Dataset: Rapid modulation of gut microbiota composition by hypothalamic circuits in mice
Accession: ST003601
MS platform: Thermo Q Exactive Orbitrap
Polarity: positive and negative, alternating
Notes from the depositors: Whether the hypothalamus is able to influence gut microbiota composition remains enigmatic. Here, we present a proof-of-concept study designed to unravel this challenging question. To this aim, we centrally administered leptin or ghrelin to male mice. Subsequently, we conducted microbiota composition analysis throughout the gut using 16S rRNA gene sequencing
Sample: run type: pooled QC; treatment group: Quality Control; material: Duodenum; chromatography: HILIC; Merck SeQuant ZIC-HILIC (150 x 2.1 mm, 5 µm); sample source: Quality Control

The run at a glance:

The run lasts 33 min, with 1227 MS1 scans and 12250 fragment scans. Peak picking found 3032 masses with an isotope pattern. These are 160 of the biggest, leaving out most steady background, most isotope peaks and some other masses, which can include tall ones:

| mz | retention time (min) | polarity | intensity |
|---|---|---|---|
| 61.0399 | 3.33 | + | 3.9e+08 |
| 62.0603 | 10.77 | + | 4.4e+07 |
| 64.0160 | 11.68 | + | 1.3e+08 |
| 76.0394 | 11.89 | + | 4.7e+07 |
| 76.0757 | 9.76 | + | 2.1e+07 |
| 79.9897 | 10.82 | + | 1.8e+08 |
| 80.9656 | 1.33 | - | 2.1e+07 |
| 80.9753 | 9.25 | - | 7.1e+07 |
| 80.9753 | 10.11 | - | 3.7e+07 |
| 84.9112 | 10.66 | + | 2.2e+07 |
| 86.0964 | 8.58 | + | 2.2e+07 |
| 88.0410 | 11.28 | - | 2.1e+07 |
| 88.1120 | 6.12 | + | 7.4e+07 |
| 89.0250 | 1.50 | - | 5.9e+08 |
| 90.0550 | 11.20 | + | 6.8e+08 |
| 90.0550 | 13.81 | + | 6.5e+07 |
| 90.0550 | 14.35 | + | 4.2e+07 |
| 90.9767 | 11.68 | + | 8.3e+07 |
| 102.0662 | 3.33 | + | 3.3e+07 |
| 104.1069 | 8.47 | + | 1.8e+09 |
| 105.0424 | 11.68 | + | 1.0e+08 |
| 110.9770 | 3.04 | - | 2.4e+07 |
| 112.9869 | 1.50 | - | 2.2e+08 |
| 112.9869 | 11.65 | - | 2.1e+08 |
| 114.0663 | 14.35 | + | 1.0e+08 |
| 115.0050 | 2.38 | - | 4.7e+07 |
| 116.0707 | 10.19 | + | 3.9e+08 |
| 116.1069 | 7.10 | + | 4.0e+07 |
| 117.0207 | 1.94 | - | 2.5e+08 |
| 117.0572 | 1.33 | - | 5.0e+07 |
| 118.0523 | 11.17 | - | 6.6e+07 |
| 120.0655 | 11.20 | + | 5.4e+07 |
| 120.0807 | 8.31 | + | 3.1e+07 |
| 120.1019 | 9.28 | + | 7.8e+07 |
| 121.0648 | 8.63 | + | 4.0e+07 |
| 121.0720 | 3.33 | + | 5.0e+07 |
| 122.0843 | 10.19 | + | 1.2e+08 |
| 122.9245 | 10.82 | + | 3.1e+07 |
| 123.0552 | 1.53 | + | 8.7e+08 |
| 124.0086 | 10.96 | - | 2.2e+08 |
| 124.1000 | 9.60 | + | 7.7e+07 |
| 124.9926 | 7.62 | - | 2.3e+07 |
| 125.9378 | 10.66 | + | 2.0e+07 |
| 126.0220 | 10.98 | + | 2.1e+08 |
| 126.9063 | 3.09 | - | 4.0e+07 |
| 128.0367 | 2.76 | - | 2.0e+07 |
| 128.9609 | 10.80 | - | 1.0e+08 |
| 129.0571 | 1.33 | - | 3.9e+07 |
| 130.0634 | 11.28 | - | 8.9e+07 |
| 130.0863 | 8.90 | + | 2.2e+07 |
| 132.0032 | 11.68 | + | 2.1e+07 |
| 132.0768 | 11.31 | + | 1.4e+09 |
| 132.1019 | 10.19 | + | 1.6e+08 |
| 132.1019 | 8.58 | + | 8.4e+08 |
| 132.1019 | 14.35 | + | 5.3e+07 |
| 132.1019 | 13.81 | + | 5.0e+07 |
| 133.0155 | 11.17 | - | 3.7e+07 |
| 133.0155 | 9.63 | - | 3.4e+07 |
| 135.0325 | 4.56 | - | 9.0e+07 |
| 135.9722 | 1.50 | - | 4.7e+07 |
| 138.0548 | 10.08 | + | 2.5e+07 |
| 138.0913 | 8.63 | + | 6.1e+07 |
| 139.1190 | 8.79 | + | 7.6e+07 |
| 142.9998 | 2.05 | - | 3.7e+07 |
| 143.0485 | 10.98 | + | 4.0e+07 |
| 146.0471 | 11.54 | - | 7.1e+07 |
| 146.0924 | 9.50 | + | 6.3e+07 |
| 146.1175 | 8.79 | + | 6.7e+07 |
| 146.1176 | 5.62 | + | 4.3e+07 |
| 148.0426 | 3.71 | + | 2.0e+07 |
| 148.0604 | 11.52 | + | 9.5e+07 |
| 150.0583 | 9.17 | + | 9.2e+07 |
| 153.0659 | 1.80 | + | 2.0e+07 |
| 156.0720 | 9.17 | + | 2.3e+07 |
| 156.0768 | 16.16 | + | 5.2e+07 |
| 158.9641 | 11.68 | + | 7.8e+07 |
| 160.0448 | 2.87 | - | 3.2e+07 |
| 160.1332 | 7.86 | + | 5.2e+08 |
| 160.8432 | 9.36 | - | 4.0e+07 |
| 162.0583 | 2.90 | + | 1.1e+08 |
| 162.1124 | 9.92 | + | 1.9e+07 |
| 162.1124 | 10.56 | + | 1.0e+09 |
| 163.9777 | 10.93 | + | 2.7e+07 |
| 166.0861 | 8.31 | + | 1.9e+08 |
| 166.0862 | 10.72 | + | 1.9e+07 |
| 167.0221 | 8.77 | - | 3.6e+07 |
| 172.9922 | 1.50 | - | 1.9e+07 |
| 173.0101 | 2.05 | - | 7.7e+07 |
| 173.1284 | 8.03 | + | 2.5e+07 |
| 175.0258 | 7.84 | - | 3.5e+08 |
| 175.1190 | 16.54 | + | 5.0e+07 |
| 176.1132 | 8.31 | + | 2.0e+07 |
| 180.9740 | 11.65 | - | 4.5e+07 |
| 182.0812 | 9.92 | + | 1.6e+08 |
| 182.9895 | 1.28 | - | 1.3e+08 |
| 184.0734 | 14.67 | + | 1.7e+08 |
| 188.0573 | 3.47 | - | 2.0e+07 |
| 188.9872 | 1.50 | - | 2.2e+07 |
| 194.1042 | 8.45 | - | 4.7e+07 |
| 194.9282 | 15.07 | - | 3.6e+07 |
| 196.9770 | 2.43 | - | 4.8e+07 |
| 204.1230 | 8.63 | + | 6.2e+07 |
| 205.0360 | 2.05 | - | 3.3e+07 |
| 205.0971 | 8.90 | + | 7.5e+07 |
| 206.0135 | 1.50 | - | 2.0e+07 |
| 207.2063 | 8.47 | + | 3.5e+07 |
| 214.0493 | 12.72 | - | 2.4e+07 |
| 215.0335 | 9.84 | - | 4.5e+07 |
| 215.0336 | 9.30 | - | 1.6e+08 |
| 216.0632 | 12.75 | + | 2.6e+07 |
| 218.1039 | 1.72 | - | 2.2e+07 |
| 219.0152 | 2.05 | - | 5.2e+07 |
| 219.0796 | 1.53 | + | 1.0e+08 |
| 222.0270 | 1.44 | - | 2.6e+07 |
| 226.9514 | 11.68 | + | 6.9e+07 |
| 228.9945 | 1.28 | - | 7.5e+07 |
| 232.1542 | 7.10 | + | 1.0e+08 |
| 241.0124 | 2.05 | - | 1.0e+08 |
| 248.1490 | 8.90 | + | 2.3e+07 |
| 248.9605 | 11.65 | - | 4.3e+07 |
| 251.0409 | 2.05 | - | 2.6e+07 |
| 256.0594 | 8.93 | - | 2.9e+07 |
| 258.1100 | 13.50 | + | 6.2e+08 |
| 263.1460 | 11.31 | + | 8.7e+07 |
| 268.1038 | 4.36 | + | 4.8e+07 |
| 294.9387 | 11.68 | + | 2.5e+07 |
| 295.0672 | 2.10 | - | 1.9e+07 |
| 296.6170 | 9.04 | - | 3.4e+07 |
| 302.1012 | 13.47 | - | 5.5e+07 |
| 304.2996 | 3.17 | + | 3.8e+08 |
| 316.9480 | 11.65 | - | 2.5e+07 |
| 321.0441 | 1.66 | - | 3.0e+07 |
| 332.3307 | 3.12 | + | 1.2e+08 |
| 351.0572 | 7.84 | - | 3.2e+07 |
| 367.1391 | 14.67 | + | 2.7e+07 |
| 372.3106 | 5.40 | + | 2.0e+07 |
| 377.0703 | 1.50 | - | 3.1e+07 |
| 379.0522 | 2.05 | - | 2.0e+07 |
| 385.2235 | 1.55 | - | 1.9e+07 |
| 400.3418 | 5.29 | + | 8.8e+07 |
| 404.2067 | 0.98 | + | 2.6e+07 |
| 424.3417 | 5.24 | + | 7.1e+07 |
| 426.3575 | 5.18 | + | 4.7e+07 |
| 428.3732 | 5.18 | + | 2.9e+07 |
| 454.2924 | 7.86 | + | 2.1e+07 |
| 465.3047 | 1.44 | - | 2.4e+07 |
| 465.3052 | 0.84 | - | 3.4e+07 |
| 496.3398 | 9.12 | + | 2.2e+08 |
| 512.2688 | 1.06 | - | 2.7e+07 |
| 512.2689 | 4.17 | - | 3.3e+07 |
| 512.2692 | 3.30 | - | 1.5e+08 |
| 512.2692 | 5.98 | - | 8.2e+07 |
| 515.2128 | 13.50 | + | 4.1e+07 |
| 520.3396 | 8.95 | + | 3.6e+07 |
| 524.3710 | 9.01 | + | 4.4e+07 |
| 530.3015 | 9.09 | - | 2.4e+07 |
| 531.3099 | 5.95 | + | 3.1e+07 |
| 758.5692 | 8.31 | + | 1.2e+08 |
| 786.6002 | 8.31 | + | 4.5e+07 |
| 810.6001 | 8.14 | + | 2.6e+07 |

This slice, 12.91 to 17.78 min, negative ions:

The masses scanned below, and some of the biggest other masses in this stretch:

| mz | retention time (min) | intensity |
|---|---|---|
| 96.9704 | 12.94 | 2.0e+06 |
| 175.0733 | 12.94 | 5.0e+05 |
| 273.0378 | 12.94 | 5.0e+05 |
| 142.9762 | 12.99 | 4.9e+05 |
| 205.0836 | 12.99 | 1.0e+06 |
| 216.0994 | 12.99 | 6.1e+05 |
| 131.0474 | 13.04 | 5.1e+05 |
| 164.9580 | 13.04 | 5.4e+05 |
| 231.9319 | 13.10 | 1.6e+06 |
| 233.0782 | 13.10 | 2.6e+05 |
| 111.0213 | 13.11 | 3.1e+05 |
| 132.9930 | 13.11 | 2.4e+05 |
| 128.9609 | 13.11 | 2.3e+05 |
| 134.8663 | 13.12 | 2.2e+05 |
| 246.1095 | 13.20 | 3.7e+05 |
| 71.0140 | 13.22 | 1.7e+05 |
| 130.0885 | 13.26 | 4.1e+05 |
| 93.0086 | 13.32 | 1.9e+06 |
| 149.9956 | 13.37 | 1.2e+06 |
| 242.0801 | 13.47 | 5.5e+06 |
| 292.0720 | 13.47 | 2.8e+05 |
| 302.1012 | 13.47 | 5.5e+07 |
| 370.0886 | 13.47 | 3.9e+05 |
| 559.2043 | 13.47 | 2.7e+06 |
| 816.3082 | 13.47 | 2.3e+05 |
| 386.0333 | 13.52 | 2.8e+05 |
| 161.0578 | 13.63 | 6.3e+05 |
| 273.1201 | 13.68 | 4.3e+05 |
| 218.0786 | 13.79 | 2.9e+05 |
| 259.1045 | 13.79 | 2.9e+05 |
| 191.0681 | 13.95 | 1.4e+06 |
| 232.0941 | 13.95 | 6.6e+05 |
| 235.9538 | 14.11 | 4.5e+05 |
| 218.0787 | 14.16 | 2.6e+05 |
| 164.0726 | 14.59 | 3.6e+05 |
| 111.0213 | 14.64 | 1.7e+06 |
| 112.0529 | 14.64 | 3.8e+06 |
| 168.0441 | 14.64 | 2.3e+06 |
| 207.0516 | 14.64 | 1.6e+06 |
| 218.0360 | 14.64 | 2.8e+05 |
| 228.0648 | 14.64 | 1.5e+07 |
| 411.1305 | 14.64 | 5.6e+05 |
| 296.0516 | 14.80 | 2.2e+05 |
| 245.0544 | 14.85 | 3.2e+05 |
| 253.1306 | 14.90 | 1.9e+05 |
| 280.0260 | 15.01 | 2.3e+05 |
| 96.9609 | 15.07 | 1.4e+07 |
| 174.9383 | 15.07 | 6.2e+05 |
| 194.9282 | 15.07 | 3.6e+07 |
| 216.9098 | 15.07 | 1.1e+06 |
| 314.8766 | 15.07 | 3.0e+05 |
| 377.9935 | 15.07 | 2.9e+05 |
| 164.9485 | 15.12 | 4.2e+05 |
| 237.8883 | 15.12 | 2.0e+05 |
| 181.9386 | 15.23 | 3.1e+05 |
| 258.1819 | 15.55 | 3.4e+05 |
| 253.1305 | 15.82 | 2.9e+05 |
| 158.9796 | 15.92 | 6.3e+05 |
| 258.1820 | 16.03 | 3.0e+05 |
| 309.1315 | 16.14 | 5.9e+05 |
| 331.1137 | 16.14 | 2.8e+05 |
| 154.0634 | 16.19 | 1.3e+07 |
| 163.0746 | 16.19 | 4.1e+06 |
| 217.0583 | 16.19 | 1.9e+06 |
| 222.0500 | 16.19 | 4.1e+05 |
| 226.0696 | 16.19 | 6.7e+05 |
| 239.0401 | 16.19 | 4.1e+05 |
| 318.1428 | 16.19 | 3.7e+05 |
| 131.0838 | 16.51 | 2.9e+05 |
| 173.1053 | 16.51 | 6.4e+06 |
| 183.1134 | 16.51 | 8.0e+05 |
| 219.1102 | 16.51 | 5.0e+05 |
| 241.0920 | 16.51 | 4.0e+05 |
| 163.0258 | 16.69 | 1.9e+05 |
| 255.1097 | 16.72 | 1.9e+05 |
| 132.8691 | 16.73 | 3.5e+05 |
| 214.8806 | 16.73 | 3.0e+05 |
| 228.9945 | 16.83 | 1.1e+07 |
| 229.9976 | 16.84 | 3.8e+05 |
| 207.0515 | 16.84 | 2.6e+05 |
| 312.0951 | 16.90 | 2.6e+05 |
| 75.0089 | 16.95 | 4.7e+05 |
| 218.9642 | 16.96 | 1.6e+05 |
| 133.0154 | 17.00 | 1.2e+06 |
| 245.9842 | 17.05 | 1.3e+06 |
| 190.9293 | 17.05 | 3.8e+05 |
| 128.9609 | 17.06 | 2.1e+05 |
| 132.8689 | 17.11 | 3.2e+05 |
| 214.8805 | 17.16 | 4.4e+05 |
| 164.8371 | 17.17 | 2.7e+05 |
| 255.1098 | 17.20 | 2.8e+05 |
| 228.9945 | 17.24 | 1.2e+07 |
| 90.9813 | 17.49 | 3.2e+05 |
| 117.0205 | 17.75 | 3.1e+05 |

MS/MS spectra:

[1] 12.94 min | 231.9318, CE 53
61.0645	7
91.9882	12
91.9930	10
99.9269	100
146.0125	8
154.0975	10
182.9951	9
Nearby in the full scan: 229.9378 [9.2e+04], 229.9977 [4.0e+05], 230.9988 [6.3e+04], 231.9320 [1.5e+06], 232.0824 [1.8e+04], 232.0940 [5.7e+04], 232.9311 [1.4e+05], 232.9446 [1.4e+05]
Likely inorganic or metal-containing ion. This scan alone may not settle the call.

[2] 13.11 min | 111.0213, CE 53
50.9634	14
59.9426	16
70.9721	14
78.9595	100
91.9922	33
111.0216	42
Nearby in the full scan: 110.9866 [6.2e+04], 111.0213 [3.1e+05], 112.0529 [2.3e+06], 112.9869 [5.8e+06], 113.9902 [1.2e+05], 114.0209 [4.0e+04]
Likely inorganic or metal-containing ion.

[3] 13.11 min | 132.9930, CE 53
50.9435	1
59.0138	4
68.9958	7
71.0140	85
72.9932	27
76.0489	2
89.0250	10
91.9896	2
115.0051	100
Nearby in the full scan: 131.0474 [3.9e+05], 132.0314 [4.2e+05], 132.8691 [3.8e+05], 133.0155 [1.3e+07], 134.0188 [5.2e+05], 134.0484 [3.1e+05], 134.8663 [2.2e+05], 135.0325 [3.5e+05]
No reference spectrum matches. No confident formula. Low-mass fragments fit 71.0140 C3H3O2-. The spectrum may be mixed.

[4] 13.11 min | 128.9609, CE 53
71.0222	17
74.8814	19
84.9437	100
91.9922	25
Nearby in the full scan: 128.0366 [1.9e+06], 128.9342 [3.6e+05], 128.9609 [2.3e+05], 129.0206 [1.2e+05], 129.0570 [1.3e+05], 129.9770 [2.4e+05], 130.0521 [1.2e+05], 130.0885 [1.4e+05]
Likely inorganic or metal-containing ion. The spectrum may be mixed.

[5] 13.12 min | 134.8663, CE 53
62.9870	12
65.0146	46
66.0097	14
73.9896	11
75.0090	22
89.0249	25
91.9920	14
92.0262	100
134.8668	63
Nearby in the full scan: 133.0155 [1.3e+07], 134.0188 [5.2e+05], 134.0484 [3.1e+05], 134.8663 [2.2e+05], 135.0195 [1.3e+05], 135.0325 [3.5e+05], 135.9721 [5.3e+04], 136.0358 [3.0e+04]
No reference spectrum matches. No confident formula. The spectrum may be mixed.

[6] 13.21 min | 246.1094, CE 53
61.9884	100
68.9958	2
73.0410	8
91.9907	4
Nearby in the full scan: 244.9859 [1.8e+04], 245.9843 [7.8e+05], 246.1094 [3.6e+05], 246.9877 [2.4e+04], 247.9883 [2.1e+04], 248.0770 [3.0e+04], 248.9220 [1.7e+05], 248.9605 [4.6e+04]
Composition C9H16N3O5-; not identified further.
Assigned peaks:
- 73.0410 = C2H5N2O-

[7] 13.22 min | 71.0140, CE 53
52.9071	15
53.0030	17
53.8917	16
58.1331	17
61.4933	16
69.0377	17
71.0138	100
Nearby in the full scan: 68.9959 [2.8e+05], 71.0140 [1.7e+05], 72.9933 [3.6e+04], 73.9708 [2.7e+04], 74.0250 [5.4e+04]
Best ion formula, uncertain: C3H3O2-.

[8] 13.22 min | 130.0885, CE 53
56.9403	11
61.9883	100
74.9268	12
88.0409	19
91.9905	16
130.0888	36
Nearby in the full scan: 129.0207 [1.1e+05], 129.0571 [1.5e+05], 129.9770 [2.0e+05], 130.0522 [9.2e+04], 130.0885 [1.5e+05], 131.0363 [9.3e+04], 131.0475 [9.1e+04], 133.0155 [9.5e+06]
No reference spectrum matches. No confident formula. Low-mass fragments fit 88.0409 C3H6NO2-. The spectrum may be mixed.

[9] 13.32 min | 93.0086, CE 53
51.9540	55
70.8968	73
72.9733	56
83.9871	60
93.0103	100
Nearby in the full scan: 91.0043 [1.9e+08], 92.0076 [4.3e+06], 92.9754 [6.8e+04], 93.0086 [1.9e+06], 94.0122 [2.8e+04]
Likely inorganic or metal-containing ion.

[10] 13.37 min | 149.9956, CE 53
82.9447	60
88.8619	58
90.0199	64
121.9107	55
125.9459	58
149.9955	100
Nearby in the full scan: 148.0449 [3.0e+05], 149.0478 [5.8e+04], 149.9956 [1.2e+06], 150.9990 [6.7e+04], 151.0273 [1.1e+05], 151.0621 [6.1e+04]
Likely inorganic or metal-containing ion.

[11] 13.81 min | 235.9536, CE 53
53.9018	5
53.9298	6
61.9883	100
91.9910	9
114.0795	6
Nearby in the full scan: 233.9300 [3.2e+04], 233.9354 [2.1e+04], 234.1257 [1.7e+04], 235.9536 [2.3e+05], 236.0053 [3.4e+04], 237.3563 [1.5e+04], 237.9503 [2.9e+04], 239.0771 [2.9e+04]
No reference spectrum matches. Formula candidates: C5H3ClN3O4S- 0.12.

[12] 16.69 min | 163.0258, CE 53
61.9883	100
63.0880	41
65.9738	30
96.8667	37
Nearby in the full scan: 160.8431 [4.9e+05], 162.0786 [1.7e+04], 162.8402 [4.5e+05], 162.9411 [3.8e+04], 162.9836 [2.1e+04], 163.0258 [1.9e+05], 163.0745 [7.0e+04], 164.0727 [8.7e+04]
Best ion formula, uncertain: C6H3N4O2-. This scan alone may not settle the call. Much of the strong signal is not assigned to this ion. The spectrum may be mixed.

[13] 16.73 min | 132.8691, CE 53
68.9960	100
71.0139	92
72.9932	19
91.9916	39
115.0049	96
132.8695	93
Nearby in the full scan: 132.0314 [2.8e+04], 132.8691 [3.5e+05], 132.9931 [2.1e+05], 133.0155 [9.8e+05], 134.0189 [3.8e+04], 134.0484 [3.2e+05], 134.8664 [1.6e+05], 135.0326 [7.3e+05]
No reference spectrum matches. No confident formula. The spectrum may be mixed.

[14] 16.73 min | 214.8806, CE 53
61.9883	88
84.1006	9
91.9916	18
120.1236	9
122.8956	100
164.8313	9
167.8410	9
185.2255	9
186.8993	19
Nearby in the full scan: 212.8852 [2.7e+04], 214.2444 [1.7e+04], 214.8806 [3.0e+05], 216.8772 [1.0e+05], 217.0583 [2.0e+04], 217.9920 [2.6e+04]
Likely inorganic or metal-containing ion.

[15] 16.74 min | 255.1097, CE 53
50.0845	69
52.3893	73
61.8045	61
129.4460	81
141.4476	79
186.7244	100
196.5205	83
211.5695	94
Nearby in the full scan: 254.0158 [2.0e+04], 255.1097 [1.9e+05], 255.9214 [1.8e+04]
Composition C10H15N4O4-; not identified further. This scan alone may not settle the call. Much of the strong signal is not assigned to this ion.

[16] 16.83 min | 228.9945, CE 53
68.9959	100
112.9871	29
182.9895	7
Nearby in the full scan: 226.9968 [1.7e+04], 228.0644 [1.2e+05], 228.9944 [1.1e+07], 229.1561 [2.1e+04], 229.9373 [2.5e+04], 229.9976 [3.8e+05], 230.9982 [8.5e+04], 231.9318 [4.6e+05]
Best ion formula, uncertain: C4H3F6O4-.
Assigned peaks:
- 182.9895 = C3HF6O2- (CH2O2 lost)
- 68.9959 = CF3-

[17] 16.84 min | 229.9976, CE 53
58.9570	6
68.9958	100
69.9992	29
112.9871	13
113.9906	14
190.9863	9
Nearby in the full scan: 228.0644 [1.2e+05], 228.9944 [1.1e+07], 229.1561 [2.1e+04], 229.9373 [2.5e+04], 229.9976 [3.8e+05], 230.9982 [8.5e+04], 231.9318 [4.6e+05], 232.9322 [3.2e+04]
Best ion formula, uncertain: C4H3F6O4-. What was isolated is the M+1 isotope of that ion.

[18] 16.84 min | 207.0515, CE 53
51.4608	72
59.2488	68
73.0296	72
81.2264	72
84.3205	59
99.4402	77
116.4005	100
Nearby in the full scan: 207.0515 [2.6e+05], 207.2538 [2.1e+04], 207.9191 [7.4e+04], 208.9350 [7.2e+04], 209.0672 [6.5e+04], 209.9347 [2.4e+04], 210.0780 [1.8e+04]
Composition C7H11O7-; not identified further. This scan alone may not settle the call. Much of the strong signal is not assigned to this ion.

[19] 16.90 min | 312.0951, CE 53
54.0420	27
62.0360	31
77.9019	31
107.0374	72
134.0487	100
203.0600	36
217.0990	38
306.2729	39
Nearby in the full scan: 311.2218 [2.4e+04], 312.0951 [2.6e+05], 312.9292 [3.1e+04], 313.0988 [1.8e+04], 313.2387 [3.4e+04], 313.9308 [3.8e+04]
Tentatively Adenosine, Nc1ncnc2c1ncn2C1OC(CO)C(O)C1O or a related isomer (C10H13N5O4, [M+HCOO]-).
Assigned peaks:
- 134.0487 = C7H6N2O-•
- 107.0374 = C4H3N4-
Chance of each structure for C10H13N5O4 [M+HCOO]-:
- Adenosine, Nc1ncnc2c1ncn2C1OC(CO)C(O)C1O, p=0.49
- other, p=0.51

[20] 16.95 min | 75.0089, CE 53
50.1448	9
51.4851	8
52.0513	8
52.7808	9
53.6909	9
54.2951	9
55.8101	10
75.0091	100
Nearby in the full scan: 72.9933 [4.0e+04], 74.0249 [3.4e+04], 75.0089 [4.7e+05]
Best ion formula, uncertain: C2H3O3-. May be an in-source fragment.

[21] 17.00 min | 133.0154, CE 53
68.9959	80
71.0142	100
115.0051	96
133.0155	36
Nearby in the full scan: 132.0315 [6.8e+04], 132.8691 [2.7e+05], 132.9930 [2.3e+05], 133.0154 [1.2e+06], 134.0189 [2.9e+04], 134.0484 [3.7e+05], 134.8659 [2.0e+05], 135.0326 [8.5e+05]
Best ion formula, uncertain: C5HN4O-. This scan alone may not settle the call. Much of the strong signal is not assigned to this ion.

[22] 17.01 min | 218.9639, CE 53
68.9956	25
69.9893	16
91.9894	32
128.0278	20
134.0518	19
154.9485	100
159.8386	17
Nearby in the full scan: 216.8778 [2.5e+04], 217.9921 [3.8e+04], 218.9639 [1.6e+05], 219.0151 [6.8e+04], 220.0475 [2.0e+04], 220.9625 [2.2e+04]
Best ion formula, uncertain: C3H7O7S2-. This scan alone may not settle the call.
Assigned peaks:
- 154.9485 = C2H3O4S2- (CH2O2 + H2O lost)

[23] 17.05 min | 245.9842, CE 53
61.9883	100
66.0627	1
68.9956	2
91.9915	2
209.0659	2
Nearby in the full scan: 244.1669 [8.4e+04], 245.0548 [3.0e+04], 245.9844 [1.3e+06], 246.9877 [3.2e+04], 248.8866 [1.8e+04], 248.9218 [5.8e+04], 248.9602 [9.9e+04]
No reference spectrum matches. Formula candidates: C4H9NO7PS- 0.23.

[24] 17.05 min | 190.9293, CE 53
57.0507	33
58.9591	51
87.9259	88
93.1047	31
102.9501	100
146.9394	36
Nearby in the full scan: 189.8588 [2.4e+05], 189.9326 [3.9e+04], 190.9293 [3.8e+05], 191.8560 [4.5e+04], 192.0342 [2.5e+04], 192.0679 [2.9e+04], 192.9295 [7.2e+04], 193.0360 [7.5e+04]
Likely inorganic or metal-containing ion.

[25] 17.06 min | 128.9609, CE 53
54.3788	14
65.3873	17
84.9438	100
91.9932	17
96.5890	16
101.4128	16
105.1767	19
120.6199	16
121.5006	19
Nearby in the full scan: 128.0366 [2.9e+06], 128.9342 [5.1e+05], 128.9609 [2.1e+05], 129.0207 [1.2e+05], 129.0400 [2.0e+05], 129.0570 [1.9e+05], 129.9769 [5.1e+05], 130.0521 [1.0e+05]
Likely inorganic or metal-containing ion. This scan alone may not settle the call. The spectrum may be mixed.

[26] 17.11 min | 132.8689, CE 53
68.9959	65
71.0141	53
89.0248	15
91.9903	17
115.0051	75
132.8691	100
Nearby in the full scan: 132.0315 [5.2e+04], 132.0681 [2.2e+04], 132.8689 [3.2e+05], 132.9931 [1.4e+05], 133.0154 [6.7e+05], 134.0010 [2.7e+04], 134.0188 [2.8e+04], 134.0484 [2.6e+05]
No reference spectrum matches. No confident formula. The spectrum may be mixed.

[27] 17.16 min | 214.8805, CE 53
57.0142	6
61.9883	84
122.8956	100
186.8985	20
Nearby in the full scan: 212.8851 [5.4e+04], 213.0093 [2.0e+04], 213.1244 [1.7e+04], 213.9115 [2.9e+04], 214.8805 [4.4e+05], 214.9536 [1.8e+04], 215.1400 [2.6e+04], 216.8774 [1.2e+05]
Likely inorganic or metal-containing ion.

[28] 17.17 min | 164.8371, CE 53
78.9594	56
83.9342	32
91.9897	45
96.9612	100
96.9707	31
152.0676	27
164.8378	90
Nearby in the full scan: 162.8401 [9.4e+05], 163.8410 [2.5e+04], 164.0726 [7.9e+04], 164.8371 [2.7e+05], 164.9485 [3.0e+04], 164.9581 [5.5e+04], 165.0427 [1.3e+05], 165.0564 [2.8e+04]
Likely inorganic or metal-containing ion.

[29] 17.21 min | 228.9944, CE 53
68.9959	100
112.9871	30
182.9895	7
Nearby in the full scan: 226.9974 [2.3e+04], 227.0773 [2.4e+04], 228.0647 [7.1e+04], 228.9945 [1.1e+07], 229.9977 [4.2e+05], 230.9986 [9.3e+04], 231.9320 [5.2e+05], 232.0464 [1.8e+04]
Best ion formula, uncertain: C4H3F6O4-.
Assigned peaks:
- 182.9895 = C3HF6O2- (CH2O2 lost)
- 68.9959 = CF3-

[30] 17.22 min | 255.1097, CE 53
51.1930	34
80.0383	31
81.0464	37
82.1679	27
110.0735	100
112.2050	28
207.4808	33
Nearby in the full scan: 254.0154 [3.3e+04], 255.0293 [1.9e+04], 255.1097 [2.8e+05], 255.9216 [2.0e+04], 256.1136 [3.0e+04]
Best ion formula, uncertain: C10H15N4O4-. Likely class: Carboxylic acids and derivatives.
Assigned peaks:
- 81.0464 = C4H5N2-
- 80.0383 = C4H4N2-•

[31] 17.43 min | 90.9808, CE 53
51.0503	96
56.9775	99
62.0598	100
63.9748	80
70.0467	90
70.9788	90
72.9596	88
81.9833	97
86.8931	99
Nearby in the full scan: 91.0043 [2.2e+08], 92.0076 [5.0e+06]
Likely inorganic or metal-containing ion. The spectrum may be mixed.

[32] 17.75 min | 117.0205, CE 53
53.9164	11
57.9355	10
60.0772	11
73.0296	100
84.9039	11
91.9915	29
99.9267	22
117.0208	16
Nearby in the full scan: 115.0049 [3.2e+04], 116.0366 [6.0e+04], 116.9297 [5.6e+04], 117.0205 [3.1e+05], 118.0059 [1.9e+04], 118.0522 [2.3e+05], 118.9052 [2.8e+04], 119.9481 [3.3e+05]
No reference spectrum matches. No confident formula. Neutral losses: CO2 to 73.0296. Low-mass fragments fit 73.0296 C3H5O2-.

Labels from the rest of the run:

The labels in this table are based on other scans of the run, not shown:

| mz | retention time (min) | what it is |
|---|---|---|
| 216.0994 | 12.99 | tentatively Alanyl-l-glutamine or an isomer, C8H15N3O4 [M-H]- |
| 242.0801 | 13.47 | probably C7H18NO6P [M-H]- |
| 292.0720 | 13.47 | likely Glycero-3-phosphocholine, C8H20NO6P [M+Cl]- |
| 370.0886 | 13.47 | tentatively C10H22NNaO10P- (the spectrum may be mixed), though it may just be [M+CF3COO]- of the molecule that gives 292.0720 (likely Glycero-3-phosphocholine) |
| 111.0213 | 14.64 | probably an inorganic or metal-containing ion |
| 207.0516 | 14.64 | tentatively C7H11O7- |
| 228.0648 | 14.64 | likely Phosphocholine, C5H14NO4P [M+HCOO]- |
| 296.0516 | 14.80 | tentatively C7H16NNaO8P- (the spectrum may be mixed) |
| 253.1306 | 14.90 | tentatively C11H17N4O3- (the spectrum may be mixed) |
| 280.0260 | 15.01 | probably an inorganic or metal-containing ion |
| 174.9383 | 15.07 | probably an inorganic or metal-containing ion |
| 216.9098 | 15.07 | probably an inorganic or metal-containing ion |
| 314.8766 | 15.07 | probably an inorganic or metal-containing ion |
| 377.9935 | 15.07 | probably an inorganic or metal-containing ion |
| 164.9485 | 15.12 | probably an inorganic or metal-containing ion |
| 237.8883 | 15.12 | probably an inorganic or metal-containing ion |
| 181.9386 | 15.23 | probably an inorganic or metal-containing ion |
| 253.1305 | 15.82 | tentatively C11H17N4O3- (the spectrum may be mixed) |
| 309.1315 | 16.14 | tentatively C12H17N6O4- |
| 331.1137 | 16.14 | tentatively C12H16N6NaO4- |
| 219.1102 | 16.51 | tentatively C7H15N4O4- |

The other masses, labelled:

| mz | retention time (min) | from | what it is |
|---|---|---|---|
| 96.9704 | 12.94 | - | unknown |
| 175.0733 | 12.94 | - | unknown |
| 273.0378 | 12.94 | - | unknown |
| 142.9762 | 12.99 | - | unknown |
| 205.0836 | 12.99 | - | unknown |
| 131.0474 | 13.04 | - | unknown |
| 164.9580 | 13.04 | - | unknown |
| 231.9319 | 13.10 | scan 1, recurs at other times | probably an inorganic or metal-containing ion (perhaps background, or a peak's tail) |
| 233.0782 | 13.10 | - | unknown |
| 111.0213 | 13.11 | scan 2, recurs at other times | probably an inorganic or metal-containing ion (perhaps background, or a peak's tail) |
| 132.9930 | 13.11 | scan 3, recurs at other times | unknown (perhaps background, or a peak's tail) |
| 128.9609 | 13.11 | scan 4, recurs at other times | probably an inorganic or metal-containing ion (perhaps background, or a peak's tail) |
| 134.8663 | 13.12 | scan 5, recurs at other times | unknown (perhaps background, or a peak's tail) |
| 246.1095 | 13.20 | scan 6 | C9H16N3O5- |
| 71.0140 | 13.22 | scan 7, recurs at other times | tentatively C3H3O2- (perhaps background, or a peak's tail) |
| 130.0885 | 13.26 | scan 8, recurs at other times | unknown (perhaps background, or a peak's tail) |
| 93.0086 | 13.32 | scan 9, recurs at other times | probably an inorganic or metal-containing ion (perhaps background, or a peak's tail) |
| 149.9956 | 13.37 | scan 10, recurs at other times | probably an inorganic or metal-containing ion (perhaps background, or a peak's tail) |
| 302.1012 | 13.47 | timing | probably [M+HCOO]- of the molecule that gives 292.0720 (likely Glycero-3-phosphocholine) |
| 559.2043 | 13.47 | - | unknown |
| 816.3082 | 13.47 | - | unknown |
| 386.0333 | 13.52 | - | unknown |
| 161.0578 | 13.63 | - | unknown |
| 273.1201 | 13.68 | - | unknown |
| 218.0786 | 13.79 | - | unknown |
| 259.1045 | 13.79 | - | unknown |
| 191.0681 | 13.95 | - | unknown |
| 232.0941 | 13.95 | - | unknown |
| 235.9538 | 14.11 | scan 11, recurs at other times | unknown (perhaps background, or a peak's tail) |
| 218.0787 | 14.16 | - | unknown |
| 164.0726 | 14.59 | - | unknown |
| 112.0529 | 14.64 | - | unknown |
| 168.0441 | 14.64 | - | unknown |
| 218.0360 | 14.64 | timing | probably [M+Cl]- of the molecule that gives 228.0648 (likely Phosphocholine) |
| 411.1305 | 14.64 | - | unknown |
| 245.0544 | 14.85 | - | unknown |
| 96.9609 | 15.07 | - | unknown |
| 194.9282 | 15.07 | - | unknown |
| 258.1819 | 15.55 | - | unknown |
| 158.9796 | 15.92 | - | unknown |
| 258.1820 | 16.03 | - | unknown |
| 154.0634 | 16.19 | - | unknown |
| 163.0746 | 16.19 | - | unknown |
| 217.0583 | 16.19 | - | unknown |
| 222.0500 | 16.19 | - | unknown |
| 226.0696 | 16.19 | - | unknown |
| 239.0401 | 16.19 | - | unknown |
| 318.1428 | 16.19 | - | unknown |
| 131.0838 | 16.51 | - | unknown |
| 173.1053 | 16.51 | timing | probably [M-H]- of the molecule that gives 219.1102 (tentatively C6H14N4O2) |
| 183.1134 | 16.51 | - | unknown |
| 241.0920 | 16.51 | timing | probably [M-H+HCOONa]- of the molecule that gives 219.1102 (tentatively C6H14N4O2) |
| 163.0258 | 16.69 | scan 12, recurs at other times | tentatively C6H3N4O2- (the spectrum may be mixed) (perhaps background, or a peak's tail) |
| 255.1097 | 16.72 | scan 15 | probably C10H15N4O4- (the spectrum may be mixed) |
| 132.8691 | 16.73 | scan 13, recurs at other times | unknown (perhaps background, or a peak's tail) |
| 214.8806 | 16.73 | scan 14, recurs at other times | probably an inorganic or metal-containing ion (perhaps background, or a peak's tail) |
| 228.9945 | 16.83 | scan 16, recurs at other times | tentatively C4H3F6O4- (perhaps background, or a peak's tail) |
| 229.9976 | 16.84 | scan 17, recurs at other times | perhaps an isotope peak of C4H3F6O4- (perhaps background, or a peak's tail) |
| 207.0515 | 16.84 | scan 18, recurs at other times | probably C7H11O7- (the spectrum may be mixed) (perhaps background, or a peak's tail) |
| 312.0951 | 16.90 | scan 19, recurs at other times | tentatively Adenosine or an isomer, C10H13N5O4 [M+HCOO]- (perhaps background, or a peak's tail) |
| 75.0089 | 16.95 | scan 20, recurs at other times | tentatively C2H3O3- (perhaps background, or a peak's tail) |
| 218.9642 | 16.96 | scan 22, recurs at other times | tentatively C3H7O7S2- (perhaps background, or a peak's tail) |
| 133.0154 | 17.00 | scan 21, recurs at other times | tentatively C5HN4O- (the spectrum may be mixed) (perhaps background, or a peak's tail) |
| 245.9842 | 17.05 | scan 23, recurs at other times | unknown (perhaps background, or a peak's tail) |
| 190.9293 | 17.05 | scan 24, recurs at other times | probably an inorganic or metal-containing ion (perhaps background, or a peak's tail) |
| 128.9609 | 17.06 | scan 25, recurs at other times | probably an inorganic or metal-containing ion (perhaps background, or a peak's tail) |
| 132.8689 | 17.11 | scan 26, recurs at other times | unknown (perhaps background, or a peak's tail) |
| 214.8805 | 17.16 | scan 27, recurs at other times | probably an inorganic or metal-containing ion (perhaps background, or a peak's tail) |
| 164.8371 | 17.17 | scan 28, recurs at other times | probably an inorganic or metal-containing ion (perhaps background, or a peak's tail) |
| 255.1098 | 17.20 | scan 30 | tentatively C10H15N4O4- |
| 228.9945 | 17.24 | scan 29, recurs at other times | tentatively C4H3F6O4- (perhaps background, or a peak's tail) |
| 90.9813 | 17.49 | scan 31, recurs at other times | probably an inorganic or metal-containing ion (perhaps background, or a peak's tail) |
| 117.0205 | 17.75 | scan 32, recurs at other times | unknown (perhaps background, or a peak's tail) |

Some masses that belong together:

- At 13.47 min, 2 masses probably come from one molecule, likely Glycero-3-phosphocholine (C8H20NO6P): 292.0720 [M+Cl]- and 302.1012 [M+HCOO]-.
- At 14.64 min, 2 masses probably come from one molecule, likely Phosphocholine (C5H14NO4P): 228.0648 [M+HCOO]- and 218.0360 [M+Cl]-.
- At 16.51 min, 3 masses probably come from one molecule, C6H14N4O2: 219.1102 [M+HCOO]-, 173.1053 [M-H]- and 241.0920 [M-H+HCOONa]-.